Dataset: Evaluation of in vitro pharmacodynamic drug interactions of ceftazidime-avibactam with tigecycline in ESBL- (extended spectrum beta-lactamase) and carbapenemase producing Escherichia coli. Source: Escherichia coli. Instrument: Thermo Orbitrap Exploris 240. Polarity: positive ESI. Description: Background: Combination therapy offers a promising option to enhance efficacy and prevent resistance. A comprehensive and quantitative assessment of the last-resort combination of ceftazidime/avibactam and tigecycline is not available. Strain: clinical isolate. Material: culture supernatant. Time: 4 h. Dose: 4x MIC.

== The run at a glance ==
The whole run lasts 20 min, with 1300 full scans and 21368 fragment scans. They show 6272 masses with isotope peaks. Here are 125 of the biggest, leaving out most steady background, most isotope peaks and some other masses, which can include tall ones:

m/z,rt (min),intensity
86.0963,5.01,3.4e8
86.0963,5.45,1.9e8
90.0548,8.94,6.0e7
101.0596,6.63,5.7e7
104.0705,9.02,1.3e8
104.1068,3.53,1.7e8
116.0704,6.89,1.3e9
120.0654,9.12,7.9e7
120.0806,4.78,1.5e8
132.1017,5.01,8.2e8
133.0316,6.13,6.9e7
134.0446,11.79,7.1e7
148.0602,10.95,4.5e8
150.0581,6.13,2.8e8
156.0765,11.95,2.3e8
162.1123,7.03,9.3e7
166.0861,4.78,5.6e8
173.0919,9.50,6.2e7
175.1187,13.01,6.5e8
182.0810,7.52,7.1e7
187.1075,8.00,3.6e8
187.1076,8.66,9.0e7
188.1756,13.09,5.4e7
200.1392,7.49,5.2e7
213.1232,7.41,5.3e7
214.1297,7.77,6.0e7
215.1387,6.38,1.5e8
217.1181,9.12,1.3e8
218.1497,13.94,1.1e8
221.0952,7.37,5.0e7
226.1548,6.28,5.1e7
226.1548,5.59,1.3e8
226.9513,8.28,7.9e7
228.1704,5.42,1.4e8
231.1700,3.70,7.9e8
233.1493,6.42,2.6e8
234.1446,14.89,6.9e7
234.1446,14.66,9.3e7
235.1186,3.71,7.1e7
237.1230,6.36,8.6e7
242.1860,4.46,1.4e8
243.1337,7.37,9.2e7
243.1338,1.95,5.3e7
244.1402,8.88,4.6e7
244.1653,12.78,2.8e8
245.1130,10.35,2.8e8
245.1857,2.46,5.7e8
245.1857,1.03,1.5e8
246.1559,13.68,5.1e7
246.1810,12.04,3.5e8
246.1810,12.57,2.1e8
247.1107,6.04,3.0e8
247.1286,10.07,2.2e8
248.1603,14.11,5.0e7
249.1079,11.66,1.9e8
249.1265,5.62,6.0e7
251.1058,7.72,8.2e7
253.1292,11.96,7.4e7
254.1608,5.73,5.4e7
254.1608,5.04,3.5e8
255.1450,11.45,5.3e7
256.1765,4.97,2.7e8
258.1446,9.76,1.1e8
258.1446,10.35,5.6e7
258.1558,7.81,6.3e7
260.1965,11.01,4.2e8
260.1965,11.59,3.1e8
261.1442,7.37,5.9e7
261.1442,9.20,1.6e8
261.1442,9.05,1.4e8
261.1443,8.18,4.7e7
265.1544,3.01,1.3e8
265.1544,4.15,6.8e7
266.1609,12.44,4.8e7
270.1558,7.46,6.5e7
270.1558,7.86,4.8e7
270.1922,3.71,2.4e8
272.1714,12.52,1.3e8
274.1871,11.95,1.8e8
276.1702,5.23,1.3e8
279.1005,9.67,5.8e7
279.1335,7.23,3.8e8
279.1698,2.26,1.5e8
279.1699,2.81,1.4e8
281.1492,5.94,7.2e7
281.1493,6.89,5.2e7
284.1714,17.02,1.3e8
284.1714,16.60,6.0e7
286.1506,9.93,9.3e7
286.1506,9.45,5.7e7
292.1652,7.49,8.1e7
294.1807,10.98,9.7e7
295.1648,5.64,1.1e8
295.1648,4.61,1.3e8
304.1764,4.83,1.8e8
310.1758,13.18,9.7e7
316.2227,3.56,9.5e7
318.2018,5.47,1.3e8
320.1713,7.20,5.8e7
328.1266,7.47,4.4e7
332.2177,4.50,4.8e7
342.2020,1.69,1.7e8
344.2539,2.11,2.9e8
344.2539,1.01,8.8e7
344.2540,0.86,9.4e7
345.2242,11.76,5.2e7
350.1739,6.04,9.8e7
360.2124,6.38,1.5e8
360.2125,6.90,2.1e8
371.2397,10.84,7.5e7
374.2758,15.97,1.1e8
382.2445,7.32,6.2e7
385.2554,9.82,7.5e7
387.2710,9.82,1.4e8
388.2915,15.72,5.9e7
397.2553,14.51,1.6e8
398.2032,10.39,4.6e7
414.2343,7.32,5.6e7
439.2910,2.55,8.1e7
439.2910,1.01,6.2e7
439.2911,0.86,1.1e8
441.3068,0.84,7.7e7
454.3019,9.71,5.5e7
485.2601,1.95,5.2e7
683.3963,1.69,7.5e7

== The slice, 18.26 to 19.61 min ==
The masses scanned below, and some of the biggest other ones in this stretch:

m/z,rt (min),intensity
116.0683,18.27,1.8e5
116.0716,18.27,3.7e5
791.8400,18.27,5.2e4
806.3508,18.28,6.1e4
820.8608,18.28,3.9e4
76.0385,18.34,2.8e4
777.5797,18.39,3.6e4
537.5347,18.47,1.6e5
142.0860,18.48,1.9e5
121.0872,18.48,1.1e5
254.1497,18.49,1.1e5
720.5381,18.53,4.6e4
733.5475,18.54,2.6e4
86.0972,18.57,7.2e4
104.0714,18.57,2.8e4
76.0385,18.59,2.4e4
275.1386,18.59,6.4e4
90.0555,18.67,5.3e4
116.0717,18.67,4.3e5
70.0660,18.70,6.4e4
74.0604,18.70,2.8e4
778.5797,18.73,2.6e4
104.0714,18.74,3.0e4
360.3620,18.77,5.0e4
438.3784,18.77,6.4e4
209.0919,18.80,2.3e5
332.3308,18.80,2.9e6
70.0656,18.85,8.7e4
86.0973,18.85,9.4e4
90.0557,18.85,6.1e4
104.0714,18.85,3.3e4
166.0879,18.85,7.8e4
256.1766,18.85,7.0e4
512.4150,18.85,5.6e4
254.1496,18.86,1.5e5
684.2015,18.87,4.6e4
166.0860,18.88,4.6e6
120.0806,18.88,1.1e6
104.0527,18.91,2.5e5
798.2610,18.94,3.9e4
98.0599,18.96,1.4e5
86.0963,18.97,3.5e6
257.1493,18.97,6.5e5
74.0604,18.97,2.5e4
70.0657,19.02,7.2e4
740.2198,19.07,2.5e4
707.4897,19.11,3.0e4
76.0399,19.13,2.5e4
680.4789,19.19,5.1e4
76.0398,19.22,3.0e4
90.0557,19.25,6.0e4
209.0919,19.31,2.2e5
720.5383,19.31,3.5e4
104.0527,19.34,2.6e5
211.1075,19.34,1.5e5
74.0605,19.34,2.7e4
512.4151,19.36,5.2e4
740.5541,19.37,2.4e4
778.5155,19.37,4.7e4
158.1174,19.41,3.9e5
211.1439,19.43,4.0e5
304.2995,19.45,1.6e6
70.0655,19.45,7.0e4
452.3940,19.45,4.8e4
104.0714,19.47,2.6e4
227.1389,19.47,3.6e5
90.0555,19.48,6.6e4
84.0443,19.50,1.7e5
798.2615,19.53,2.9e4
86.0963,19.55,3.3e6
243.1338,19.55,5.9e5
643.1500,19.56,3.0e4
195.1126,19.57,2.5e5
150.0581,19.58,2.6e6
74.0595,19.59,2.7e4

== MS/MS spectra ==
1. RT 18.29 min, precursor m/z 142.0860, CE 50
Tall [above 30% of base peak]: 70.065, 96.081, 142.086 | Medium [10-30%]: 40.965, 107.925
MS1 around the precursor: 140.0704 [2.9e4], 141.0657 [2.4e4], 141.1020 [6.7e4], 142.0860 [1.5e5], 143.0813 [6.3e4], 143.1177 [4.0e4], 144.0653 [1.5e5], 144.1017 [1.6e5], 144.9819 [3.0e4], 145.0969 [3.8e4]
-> Ion C7H12NO2+, likely [M+H]+ of C7H11NO2; structure open. (p = 0.78).
Peak formulas, by exact mass: 142.086 precursor; 96.081 C6H10N+; 70.065 C4H8N+

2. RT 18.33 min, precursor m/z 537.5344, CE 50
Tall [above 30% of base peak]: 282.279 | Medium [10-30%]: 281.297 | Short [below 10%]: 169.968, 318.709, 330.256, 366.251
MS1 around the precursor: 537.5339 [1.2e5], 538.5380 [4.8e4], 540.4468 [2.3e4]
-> Tentative composition C34H69N2O2+. (p = 0.79).
Candidates for C34H68N2O2 [M+H]+, with the chance of each: N-[2-(hexadecanoylamino)ethyl]hexadecanamide, CCCCCCCCCCCCCCCC(=O)NCCNC(=O)CCCCCCCCCCCCCCC 46%; 2-hexyl-N-[2-(2-hexyldecanoylamino)ethyl]decanamide, CCCCCCCCC(CCCCCC)C(=O)NCCNC(=O)C(CCCCCC)CCCCCCCC 4%; not listed 50%
Peak formulas, by exact mass: 282.279 C18H36NO+

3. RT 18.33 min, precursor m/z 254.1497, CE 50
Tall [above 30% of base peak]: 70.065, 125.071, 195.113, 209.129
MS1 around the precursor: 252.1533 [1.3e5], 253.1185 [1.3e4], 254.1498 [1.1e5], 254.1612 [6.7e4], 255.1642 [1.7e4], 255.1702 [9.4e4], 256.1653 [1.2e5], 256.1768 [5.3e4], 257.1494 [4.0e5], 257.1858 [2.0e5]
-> Tentative composition C12H20N3O3+. (p = 0.70).
Peak formulas, by exact mass: 195.113 C10H15N2O2+; 125.071 C6H9N2O+; 70.065 C4H8N+

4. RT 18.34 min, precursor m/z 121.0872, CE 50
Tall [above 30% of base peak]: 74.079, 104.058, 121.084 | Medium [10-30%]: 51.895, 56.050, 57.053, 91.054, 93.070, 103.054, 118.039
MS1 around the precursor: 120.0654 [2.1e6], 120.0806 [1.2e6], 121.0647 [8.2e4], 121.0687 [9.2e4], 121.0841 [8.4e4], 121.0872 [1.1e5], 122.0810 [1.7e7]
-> Fragments with one fitting formula: 93.070 C7H9+, 91.054 C7H7+, 56.050 C3H6N+. Often a marker: 91.054 (benzyl or tropylium); isomers are possible. The spectrum may be mixed.

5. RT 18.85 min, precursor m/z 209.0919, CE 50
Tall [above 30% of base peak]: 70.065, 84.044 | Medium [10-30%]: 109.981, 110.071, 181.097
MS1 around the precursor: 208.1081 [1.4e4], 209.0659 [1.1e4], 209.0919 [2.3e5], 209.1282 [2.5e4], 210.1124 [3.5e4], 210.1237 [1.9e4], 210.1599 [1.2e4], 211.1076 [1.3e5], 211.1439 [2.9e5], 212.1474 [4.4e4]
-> The ion is C10H13N2O3+. (p = 0.99). Likely class: Carboxylic acids and derivatives.
Candidates, with the chance of each: PyroGlu-Pro, O=C1CCC(C(=O)N2CCCC2C(=O)O)N1 as [M+H-H2O]+ 15%; 11-oxa-1,7-diazatricyclo[7.4.0.03,7]tridec-12-ene-2,8-dione, O=C1C2CCCN2C(=O)C2COC=CN12 as [M+H]+ 3%; not listed 82%
Peak formulas, by exact mass: 181.097 C9H13N2O2+; 84.044 C4H6NO+; 70.065 C4H8N+

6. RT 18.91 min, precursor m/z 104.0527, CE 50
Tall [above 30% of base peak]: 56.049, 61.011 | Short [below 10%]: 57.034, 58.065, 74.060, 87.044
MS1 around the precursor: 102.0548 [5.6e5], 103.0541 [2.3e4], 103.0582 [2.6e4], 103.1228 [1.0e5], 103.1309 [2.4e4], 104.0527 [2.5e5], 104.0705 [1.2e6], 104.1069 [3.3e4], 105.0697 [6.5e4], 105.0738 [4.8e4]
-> The ion is C4H10NS+. May be an in-source fragment. (p = 1.00).
Peak formulas, by exact mass: 61.011 C2H5S+; 58.065 C3H8N+; 56.049 C3H6N+

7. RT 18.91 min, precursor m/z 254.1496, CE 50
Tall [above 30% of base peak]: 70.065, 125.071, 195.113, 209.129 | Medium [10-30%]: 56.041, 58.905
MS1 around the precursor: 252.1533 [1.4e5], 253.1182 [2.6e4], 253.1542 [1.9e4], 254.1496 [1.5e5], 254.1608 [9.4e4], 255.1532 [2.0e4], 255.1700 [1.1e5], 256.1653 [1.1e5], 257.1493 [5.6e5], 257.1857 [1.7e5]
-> Tentative composition C12H20N3O3+. (p = 0.70).
Peak formulas, by exact mass: 209.129 C11H17N2O2+; 195.113 C10H15N2O2+; 125.071 C6H9N2O+; 70.065 C4H8N+

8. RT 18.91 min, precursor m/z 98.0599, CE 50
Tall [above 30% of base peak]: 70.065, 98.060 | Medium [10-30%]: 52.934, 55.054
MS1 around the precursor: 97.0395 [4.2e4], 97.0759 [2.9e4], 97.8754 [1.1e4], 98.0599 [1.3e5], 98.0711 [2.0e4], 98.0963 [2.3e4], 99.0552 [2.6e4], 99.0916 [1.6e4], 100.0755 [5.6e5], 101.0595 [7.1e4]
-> The ion is C5H8NO+. (p = 0.99).
Peak formulas, by exact mass: 98.060 precursor; 70.065 C4H8N+; 55.054 C4H7+

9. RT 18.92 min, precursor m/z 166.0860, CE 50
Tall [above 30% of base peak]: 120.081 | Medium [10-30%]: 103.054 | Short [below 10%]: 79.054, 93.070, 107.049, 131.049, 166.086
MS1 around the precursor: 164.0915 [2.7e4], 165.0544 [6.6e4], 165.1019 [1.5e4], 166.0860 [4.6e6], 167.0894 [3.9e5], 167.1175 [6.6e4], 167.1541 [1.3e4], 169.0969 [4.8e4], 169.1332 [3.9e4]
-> Level 2: Phenylalanine | C9H11NO2 | [M+H]+ | NC(Cc1ccccc1)C(=O)O. Class: Organic acids and derivatives > Carboxylic acids and derivatives.
Peak formulas, by exact mass: 166.086 precursor; 131.049 C9H7O+; 120.081 C8H10N+; 107.049 C7H7O+; 103.054 C8H7+; 93.070 C7H9+; 79.054 C6H7+

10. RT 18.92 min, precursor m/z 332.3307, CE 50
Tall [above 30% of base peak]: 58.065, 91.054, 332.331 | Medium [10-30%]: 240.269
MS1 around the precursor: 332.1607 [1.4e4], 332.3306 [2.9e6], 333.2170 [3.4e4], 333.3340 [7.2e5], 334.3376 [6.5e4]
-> Benzyl-dimethyl-tetradecylammonium, CCCCCCCCCCCCCC[N+](C)(C)Cc1ccccc1 or a close isomer (C23H42N, [M]+). (p = 0.97). Likely class: Benzene and substituted derivatives.
Peak formulas, by exact mass: 332.331 precursor; 240.269 C16H34N+; 91.054 C7H7+; 58.065 C3H8N+

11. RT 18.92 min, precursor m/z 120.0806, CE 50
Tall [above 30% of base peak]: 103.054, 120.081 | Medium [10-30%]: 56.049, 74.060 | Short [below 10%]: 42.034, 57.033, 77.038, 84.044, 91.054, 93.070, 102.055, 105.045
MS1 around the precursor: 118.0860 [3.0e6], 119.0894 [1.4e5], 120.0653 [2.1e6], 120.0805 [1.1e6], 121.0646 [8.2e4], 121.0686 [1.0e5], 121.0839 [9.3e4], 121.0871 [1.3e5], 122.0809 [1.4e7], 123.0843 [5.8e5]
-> The ion is C8H10N+. May be an in-source fragment. (p = 1.00).
Peak formulas, by exact mass: 120.081 precursor; 103.054 C8H7+; 93.070 C7H9+; 91.054 C7H7+; 77.038 C6H5+; 56.049 C3H6N+; 42.034 C2H4N+

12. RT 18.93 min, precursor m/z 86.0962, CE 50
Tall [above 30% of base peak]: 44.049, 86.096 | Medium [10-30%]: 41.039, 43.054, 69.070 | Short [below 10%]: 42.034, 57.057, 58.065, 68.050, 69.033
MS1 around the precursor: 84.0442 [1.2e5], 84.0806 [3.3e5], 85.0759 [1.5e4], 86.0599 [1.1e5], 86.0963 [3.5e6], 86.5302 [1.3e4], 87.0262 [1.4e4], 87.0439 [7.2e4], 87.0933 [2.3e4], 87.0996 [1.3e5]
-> The ion is C5H12N+. May be an in-source fragment. (p = 1.00).
Peak formulas, by exact mass: 86.096 precursor; 69.070 C5H9+; 58.065 C3H8N+; 44.049 C2H6N+; 43.054 C3H7+; 42.034 C2H4N+; 41.039 C3H5+

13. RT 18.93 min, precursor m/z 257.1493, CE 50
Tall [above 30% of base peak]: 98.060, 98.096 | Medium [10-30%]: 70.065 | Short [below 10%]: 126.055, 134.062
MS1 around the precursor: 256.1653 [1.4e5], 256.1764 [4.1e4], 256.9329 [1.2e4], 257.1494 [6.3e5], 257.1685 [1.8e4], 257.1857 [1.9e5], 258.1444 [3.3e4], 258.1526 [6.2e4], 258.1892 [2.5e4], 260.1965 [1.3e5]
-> Ion C12H21N2O4+, likely [M+H]+ of C12H20N2O4; structure open. (p = 0.75). Likely class: Carboxylic acids and derivatives.
Candidates for C12H20N2O4 [M+H]+, with the chance of each: CCC(C)C(NC(=O)CN1CCCC1=O)C(=O)O 10%; CC(C)CC(NC(=O)C1CCCN1C=O)C(=O)O (in silico) 6%; CCC(C)C(NC(=O)C1CCCN1C=O)C(=O)O (in silico) 5%; CC(C)CC(NC(=O)CN1CCCC1=O)C(=O)O 3%; not listed 76%
Peak formulas, by exact mass: 126.055 C6H8NO2+; 98.096 C6H12N+; 98.060 C5H8NO+; 70.065 C4H8N+

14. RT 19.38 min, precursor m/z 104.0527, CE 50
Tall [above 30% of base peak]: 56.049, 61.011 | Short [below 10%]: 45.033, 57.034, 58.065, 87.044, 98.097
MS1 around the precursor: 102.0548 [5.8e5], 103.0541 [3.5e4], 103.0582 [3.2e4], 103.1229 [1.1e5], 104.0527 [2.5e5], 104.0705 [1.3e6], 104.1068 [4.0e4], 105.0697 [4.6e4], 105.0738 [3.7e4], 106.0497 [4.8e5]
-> Ion C4H10NS+, likely [M+H]+ of C4H9NS; structure open. (p = 0.93).
Candidates for C4H9NS [M+H]+, with the chance of each: CSCCC=N (in silico) 17%; 1-(methylsulfanylmethyl)aziridine, CSCN1CC1 10%; N-(methylsulfanylmethyl)ethenamine, C=CNCSC 5%; not listed 68%
Peak formulas, by exact mass: 61.011 C2H5S+; 58.065 C3H8N+; 56.049 C3H6N+

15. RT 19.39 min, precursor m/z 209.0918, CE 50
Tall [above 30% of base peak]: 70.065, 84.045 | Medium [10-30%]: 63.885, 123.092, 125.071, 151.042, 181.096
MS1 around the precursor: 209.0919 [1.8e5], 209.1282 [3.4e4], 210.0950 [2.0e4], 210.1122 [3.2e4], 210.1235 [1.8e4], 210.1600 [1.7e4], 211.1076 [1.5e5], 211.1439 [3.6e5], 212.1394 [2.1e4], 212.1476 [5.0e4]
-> The ion is C10H13N2O3+. (p = 1.00). Likely class: Carboxylic acids and derivatives.
Candidates, with the chance of each: 1,7-diazatricyclo[7.3.0.03,7]dodecane-2,6,8-trione, O=C1C2CCC(=O)N2C(=O)C2CCCN12 as [M+H]+ 21%; Cyclo(Pro-Glu), O=C(O)CCC1NC(=O)C2CCCN2C1=O as [M+H-H2O]+ 10%; PyroGlu-Pro, O=C1CCC(C(=O)N2CCCC2C(=O)O)N1 as [M+H-H2O]+ 6%; not listed 63%
Peak formulas, by exact mass: 125.071 C6H9N2O+; 123.092 C7H11N2+; 84.045 C4H6NO+; 70.065 C4H8N+

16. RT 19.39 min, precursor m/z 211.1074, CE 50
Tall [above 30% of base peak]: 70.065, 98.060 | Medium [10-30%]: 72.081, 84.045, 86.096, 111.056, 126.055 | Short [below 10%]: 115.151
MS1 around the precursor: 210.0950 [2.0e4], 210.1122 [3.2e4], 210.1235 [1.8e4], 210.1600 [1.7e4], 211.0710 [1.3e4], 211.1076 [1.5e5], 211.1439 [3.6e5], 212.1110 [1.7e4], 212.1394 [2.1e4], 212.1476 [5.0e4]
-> The ion is C10H15N2O3+. (p = 0.99).
Candidates for C10H14N2O3 [M+H]+, with the chance of each: Cyclic-Pro-hyp, O=C1C2CC(O)CN2C(=O)C2CCCN12 10%; not listed 90%
Peak formulas, by exact mass: 126.055 C6H8NO2+; 111.056 C5H7N2O+; 98.060 C5H8NO+; 86.096 C5H12N+; 84.045 C4H6NO+; 72.081 C4H10N+; 70.065 C4H8N+

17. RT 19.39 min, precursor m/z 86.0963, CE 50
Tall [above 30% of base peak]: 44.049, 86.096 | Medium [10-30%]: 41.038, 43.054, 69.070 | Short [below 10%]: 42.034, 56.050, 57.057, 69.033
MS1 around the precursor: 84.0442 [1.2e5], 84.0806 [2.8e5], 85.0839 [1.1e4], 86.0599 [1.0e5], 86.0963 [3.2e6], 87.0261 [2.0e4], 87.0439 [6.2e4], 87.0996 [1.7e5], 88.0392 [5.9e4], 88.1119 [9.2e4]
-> The ion is C5H12N+. May be an in-source fragment. (p = 1.00).
Peak formulas, by exact mass: 86.096 precursor; 69.070 C5H9+; 44.049 C2H6N+; 43.054 C3H7+; 42.034 C2H4N+; 41.038 C3H5+

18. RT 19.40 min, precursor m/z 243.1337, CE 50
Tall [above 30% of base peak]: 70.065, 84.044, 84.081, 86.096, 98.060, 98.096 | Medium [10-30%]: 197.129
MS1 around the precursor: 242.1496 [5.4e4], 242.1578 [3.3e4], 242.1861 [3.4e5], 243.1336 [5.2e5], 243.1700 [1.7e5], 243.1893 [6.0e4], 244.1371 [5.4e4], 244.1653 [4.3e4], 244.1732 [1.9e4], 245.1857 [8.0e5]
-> The ion is C11H19N2O4+. (p = 0.99).
Peak formulas, by exact mass: 197.129 C10H17N2O2+; 98.096 C6H12N+; 98.060 C5H8NO+; 86.096 C5H12N+; 84.081 C5H10N+; 84.044 C4H6NO+; 70.065 C4H8N+

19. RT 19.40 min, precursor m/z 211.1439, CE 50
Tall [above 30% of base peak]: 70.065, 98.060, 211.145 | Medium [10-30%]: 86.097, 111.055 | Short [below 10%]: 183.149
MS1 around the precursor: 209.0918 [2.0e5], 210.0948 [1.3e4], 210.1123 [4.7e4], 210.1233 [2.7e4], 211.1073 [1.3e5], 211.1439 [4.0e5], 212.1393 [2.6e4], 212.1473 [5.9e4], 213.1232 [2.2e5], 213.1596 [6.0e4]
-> The ion is C11H19N2O2+. (p = 1.00). Likely class: Carboxylic acids and derivatives.
Peak formulas, by exact mass: 211.145 precursor; 183.149 C10H19N2O+; 111.055 C5H7N2O+; 98.060 C5H8NO+; 86.097 C5H12N+; 70.065 C4H8N+

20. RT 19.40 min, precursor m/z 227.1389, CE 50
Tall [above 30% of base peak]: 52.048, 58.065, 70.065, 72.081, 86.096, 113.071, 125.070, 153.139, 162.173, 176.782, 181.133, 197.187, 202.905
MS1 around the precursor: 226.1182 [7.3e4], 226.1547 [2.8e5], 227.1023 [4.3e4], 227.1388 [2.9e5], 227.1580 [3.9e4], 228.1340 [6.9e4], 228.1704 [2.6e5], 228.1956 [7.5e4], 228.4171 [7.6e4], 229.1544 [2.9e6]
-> The ion is C11H19N2O3+. (p = 0.99).
Peak formulas, by exact mass: 181.133 C10H17N2O+; 153.139 C9H17N2+; 125.070 C6H9N2O+; 113.071 C5H9N2O+; 86.096 C5H12N+; 72.081 C4H10N+; 70.065 C4H8N+; 58.065 C3H8N+

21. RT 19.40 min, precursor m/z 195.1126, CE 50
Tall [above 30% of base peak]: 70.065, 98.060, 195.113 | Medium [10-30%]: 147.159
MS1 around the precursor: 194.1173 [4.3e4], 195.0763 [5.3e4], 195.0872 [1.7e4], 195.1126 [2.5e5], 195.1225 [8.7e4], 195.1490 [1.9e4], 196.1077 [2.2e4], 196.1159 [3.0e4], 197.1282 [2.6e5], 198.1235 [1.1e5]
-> The ion is C10H15N2O2+. (p = 0.99).
Peak formulas, by exact mass: 195.113 precursor; 98.060 C5H8NO+; 70.065 C4H8N+

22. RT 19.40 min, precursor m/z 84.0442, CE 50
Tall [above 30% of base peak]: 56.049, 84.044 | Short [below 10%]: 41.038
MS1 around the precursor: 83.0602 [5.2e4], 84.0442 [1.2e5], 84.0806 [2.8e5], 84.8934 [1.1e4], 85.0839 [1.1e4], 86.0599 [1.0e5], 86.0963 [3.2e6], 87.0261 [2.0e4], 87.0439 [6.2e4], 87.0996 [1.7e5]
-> The ion is C4H6NO+. (p = 0.99).
Peak formulas, by exact mass: 84.044 precursor; 56.049 C3H6N+; 41.038 C3H5+

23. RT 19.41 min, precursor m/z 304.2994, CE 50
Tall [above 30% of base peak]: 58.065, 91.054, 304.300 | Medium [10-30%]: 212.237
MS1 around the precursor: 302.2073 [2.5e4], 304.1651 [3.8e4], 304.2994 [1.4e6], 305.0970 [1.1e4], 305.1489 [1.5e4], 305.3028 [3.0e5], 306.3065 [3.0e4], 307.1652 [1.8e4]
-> Benzododecinium, CCCCCCCCCCCC[N+](C)(C)Cc1ccccc1 or a close isomer (C21H38N, [M]+). (p = 0.97). Likely class: Benzene and substituted derivatives.
Peak formulas, by exact mass: 304.300 precursor; 212.237 C14H30N+; 91.054 C7H7+; 58.065 C3H8N+

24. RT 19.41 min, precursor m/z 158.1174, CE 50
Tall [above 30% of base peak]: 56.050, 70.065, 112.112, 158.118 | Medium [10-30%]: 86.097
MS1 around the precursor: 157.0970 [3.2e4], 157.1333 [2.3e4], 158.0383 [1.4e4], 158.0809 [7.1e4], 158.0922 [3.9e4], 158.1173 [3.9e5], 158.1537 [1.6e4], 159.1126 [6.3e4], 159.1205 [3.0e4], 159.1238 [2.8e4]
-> Ion C8H16NO2+, likely [M+H]+ of C8H15NO2; structure open. (p = 0.91). Likely class: Carboxylic acids and derivatives.
Peak formulas, by exact mass: 158.118 precursor; 112.112 C7H14N+; 86.097 C5H12N+; 70.065 C4H8N+; 56.050 C3H6N+

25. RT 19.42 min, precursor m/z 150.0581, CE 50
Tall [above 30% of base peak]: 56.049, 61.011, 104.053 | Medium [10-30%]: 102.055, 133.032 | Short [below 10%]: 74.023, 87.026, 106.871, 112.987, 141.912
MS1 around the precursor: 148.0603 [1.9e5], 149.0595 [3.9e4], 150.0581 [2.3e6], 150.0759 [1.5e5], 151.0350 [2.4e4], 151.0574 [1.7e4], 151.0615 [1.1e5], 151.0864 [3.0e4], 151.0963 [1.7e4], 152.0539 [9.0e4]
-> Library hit: Methionine; C5H11NO2S; [M+H]+; C(CC(N)C(=O)O)SC.
Peak formulas, by exact mass: 133.032 C5H9O2S+; 104.053 C4H10NS+; 102.055 C4H8NO2+; 87.026 C4H7S+; 74.023 C2H4NO2+; 61.011 C2H5S+; 56.049 C3H6N+

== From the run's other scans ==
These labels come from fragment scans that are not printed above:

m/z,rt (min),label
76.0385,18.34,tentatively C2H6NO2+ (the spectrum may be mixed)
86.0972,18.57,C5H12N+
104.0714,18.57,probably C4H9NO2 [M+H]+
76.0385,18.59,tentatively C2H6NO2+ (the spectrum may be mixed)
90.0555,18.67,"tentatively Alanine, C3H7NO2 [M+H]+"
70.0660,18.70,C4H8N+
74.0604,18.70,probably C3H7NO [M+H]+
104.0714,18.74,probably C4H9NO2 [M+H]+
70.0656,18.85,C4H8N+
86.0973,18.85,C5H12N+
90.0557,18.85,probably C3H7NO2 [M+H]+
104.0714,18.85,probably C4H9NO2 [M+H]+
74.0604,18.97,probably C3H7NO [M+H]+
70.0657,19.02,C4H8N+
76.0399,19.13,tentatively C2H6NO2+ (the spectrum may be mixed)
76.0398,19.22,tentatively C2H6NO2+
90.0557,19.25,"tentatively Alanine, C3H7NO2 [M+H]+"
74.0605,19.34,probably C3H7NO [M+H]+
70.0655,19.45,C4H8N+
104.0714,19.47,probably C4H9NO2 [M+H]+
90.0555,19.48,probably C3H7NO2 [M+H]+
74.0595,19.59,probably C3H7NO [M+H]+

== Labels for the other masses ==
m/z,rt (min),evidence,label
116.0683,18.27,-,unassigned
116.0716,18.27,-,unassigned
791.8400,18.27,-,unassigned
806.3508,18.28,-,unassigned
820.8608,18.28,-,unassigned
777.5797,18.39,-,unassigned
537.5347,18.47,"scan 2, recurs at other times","tentatively C34H69N2O2+ (perhaps background, or a peak's tail)"
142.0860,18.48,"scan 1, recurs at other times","probably C7H11NO2 [M+H]+ (perhaps background, or a peak's tail)"
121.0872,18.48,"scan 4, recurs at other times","unassigned (perhaps background, or a peak's tail)"
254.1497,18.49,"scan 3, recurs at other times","tentatively C12H20N3O3+ (perhaps background, or a peak's tail)"
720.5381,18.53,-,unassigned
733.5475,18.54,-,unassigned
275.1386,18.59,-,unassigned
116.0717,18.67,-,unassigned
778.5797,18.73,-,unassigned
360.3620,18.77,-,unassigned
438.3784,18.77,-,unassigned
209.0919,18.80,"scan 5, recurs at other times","C10H13N2O3+ (perhaps background, or a peak's tail)"
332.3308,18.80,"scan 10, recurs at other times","Benzyl-dimethyl-tetradecylammonium or an isomer, C23H42N [M]+, usually a lab contaminant (perhaps background, or a peak's tail)"
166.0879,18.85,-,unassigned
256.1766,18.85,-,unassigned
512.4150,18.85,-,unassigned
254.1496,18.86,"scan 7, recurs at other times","tentatively C12H20N3O3+ (perhaps background, or a peak's tail)"
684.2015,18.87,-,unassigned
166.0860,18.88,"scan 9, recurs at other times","putatively Phenylalanine, C9H11NO2 [M+H]+ (perhaps background, or a peak's tail)"
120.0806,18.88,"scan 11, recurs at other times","C8H10N+ (perhaps background, or a peak's tail)"
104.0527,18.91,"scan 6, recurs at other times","C4H10NS+ (perhaps background, or a peak's tail)"
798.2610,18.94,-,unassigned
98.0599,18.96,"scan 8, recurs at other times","C5H8NO+ (perhaps background, or a peak's tail)"
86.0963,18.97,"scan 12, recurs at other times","C5H12N+ (perhaps background, or a peak's tail)"
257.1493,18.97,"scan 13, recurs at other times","probably C12H20N2O4 [M+H]+ (perhaps background, or a peak's tail)"
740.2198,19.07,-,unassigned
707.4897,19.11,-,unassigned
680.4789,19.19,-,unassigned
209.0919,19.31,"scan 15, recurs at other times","C10H13N2O3+ (perhaps background, or a peak's tail)"
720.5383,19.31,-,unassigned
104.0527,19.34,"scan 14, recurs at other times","probably C4H9NS [M+H]+ (perhaps background, or a peak's tail)"
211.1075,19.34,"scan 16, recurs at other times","C10H15N2O3+ (perhaps background, or a peak's tail)"
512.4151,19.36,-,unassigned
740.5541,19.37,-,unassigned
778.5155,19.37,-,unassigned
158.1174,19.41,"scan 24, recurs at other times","probably C8H15NO2 [M+H]+ (perhaps background, or a peak's tail)"
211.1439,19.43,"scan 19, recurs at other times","C11H19N2O2+ (perhaps background, or a peak's tail)"
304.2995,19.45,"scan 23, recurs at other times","Benzododecinium or an isomer, C21H38N [M]+, usually a lab contaminant (perhaps background, or a peak's tail)"
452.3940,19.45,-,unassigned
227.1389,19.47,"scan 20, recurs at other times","C11H19N2O3+ (perhaps background, or a peak's tail)"
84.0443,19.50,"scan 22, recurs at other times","C4H6NO+ (perhaps background, or a peak's tail)"
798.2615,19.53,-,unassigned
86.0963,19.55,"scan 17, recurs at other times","C5H12N+ (perhaps background, or a peak's tail)"
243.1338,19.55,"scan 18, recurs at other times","C11H19N2O4+ (perhaps background, or a peak's tail)"
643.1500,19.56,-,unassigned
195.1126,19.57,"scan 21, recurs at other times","C10H15N2O2+ (perhaps background, or a peak's tail)"
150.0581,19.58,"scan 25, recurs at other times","putatively Methionine, C5H11NO2S [M+H]+ (perhaps background, or a peak's tail)"